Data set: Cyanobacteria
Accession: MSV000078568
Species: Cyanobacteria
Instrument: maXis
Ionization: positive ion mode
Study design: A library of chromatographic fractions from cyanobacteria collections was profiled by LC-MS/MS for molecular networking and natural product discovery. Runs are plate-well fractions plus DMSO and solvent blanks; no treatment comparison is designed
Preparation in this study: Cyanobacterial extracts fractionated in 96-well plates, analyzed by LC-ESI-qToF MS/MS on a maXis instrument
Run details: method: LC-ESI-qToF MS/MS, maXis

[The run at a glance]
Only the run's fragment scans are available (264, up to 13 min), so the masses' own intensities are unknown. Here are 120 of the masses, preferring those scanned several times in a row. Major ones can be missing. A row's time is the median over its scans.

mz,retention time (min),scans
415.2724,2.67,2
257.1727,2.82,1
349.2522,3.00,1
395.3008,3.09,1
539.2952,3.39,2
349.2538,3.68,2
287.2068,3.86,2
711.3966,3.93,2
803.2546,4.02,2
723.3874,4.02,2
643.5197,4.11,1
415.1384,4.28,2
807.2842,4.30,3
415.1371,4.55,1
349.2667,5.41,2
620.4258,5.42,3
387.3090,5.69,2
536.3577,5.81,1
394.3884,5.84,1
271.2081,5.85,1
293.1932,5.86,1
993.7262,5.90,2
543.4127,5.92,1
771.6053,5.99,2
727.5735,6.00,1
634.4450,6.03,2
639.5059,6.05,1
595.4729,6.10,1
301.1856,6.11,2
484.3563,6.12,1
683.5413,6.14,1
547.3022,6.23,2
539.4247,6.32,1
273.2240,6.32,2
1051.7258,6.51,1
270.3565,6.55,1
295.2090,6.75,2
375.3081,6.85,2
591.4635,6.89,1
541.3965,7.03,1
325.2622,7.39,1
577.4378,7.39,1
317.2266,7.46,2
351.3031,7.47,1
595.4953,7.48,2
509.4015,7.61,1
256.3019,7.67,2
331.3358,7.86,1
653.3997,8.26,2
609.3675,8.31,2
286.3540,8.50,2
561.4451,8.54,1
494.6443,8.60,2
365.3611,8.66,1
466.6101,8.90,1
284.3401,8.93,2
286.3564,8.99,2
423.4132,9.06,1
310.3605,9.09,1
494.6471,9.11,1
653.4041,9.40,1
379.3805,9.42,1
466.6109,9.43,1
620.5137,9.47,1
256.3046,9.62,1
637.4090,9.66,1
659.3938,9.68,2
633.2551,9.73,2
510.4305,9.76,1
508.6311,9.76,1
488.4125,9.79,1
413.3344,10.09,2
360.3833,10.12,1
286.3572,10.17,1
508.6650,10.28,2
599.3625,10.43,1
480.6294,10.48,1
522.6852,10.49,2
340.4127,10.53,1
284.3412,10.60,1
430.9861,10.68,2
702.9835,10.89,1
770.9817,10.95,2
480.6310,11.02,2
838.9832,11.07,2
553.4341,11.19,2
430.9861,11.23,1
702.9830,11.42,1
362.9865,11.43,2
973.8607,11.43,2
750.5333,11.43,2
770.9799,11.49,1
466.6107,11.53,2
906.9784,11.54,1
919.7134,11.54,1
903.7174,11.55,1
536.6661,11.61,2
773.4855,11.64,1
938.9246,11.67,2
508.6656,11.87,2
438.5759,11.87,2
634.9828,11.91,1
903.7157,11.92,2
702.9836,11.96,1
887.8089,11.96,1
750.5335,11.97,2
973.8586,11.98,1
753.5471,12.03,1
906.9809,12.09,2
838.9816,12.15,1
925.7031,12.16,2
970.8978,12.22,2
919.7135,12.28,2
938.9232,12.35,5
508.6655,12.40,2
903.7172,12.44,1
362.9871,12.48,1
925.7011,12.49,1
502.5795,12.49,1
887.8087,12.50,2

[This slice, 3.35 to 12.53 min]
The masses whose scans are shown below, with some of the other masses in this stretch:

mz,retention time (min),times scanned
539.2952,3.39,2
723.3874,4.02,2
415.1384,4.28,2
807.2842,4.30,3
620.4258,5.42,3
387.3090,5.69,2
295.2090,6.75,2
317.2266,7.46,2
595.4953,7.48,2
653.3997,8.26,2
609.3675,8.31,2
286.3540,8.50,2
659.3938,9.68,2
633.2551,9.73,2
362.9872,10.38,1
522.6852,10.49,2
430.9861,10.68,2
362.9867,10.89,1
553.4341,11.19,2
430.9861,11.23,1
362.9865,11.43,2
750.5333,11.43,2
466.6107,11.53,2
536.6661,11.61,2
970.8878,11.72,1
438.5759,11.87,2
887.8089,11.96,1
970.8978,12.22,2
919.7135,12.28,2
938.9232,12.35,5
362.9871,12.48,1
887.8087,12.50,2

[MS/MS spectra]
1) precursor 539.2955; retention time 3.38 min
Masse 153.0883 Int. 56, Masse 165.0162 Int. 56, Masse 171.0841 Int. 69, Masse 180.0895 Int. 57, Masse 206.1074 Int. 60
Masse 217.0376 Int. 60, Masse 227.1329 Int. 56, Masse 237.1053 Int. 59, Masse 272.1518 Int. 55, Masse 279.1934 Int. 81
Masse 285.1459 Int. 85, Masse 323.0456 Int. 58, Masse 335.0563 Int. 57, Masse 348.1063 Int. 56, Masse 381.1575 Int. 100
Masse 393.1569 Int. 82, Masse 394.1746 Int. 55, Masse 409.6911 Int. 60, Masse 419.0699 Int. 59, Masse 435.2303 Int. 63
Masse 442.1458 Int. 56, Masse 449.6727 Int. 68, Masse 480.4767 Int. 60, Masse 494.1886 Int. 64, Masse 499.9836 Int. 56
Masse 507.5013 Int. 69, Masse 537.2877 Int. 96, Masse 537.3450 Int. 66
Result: [M+Na]+ of C25H45N3O6S; a weak lead is Carmaphycin A, CCCCCC(=O)NC(C(=O)NC(CC[S+](C)[O-])C(=O)NC(CC(C)C)C(=O)C1(C)CO1)C(C)C or something close to it. The selected precursor is its M+1 isotope peak.

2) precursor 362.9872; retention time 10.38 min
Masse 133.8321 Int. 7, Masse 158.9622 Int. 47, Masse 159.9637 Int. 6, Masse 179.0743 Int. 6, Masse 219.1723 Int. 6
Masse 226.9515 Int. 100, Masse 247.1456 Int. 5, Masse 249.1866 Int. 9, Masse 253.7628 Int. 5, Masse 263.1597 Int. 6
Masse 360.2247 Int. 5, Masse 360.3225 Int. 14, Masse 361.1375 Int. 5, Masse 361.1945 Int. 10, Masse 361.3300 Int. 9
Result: Likely inorganic or metal-containing ion. A better scan would help confirm this.

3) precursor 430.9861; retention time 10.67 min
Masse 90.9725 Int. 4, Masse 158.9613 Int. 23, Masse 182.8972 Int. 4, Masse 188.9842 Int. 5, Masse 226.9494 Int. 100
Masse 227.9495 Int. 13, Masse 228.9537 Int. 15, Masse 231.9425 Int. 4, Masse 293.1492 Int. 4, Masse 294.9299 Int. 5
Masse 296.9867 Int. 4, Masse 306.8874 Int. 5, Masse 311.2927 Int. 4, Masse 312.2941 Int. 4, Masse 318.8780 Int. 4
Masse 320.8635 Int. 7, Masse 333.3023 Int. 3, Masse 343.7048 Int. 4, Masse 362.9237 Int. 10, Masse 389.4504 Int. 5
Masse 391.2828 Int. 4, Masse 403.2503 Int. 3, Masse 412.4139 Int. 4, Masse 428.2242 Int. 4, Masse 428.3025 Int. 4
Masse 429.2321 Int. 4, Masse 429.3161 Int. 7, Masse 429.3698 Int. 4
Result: Likely inorganic or metal-containing ion. A better scan would help confirm this.

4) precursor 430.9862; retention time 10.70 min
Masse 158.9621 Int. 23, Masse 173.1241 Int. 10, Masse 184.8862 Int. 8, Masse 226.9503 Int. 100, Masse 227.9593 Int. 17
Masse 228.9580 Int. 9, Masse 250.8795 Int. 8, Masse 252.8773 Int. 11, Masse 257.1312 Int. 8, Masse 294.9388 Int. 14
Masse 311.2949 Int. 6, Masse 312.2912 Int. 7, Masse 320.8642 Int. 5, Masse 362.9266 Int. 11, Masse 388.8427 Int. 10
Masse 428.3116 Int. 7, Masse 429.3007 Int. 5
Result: Likely inorganic or metal-containing ion.

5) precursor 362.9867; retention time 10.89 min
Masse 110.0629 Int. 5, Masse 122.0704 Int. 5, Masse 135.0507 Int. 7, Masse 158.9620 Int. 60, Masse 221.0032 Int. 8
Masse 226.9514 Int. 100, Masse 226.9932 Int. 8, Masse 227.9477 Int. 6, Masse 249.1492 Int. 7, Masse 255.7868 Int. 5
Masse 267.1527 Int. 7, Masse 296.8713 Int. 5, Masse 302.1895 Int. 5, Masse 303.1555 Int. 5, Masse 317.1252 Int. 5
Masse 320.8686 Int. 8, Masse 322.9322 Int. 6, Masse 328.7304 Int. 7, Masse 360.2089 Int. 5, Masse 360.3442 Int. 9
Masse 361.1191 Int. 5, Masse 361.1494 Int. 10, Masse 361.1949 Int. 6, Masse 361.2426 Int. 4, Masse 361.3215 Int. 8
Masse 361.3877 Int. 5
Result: Likely inorganic or metal-containing ion.

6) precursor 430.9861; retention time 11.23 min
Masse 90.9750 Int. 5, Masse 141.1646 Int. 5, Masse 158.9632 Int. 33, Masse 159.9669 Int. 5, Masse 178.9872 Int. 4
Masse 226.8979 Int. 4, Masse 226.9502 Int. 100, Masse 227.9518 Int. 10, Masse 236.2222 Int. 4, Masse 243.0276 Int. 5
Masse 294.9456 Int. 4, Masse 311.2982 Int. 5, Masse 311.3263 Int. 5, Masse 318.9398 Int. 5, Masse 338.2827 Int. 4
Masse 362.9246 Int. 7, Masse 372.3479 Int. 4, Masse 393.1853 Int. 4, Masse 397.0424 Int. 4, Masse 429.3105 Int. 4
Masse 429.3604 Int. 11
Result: Likely inorganic or metal-containing ion. A better scan would help confirm this.

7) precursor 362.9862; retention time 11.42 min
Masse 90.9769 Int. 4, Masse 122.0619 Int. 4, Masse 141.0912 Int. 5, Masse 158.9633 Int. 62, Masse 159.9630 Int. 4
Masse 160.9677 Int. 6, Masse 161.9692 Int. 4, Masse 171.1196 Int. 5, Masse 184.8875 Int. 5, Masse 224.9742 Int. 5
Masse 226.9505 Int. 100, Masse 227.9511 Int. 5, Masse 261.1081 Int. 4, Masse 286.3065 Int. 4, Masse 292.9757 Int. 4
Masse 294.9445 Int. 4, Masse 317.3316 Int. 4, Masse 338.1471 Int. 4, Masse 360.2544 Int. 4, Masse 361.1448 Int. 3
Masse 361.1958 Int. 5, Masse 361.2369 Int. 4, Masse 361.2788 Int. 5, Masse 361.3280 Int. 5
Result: Likely inorganic or metal-containing ion.

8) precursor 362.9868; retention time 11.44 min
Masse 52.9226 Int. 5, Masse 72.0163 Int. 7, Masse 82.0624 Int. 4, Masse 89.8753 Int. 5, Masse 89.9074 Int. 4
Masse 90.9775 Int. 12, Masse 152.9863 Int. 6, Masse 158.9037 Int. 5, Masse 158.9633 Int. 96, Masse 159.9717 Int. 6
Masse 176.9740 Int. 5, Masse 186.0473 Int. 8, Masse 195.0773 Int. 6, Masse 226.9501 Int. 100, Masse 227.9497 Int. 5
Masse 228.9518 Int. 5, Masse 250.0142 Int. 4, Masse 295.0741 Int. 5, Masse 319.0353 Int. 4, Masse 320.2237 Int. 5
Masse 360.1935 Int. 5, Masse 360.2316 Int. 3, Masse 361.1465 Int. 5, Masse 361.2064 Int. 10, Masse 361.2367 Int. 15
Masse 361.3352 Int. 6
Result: Likely inorganic or metal-containing ion.

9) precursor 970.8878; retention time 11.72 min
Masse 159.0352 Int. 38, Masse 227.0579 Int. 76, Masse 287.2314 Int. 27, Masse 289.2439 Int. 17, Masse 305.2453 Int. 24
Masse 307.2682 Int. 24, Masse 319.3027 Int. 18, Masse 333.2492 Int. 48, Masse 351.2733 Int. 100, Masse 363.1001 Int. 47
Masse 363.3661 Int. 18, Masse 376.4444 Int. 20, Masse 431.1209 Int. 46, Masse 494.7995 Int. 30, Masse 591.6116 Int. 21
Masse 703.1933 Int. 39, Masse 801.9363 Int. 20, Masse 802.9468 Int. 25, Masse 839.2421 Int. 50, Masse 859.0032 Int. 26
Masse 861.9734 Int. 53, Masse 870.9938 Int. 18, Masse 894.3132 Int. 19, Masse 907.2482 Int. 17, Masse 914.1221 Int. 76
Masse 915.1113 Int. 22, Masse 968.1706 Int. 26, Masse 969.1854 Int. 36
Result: Ion formula probably C62H116NO6+. Much of the strong signal is not assigned to this ion.

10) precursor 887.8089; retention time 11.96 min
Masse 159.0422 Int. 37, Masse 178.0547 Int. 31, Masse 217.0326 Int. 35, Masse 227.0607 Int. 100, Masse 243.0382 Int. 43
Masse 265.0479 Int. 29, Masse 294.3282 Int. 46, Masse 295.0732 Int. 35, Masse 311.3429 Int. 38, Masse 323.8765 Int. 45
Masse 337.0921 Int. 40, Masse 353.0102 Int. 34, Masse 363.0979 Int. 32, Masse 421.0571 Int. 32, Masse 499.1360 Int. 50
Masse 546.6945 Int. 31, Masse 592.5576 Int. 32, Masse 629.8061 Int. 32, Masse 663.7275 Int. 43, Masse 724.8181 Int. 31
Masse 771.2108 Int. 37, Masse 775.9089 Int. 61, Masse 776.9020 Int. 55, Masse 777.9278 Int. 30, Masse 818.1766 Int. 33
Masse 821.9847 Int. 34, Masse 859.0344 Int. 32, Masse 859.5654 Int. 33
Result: Ion formula probably C57H107O6+. A better scan would help confirm this.

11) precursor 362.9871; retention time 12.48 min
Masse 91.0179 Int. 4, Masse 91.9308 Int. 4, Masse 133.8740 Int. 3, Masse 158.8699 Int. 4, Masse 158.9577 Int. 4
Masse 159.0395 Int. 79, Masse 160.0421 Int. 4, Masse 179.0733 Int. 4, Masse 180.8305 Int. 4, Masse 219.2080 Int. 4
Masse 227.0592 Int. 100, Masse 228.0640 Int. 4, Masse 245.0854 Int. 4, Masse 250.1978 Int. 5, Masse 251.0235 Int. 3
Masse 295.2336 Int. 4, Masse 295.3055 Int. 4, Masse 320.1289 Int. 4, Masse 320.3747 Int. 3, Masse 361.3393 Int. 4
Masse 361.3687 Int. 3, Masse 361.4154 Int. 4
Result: Likely inorganic or metal-containing ion. A better scan would help confirm this.

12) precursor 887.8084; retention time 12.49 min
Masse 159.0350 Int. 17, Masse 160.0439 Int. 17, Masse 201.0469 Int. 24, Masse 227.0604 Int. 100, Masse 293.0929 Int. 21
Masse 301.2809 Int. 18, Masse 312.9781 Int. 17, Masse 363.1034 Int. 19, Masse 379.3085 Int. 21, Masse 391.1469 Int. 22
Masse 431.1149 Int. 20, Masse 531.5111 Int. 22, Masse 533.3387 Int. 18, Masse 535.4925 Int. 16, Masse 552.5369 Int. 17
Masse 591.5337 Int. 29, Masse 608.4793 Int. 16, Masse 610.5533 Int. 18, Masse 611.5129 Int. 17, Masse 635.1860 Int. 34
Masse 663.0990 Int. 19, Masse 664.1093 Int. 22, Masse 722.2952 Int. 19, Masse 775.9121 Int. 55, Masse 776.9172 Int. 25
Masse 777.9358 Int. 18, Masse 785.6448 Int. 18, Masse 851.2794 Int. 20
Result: Ion formula probably C57H107O6+.

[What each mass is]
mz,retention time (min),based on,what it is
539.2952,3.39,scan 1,perhaps an isotope peak of C25H45N3NaO6S+
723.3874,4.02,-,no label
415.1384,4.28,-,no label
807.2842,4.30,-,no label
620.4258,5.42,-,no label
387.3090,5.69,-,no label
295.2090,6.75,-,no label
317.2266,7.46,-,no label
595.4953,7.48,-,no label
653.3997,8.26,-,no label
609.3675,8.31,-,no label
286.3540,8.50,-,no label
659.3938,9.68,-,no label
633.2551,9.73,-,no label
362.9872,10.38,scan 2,probably an inorganic or metal-containing ion
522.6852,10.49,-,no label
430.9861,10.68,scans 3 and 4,probably an inorganic or metal-containing ion
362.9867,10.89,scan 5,probably an inorganic or metal-containing ion
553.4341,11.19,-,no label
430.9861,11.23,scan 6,probably an inorganic or metal-containing ion
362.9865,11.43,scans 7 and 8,probably an inorganic or metal-containing ion
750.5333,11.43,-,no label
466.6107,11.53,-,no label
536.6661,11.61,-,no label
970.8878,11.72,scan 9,tentatively C62H116NO6+ (the spectrum may be mixed)
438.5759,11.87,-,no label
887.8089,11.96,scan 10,tentatively C57H107O6+
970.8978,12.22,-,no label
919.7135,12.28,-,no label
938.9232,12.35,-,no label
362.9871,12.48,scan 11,probably an inorganic or metal-containing ion
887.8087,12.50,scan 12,tentatively C57H107O6+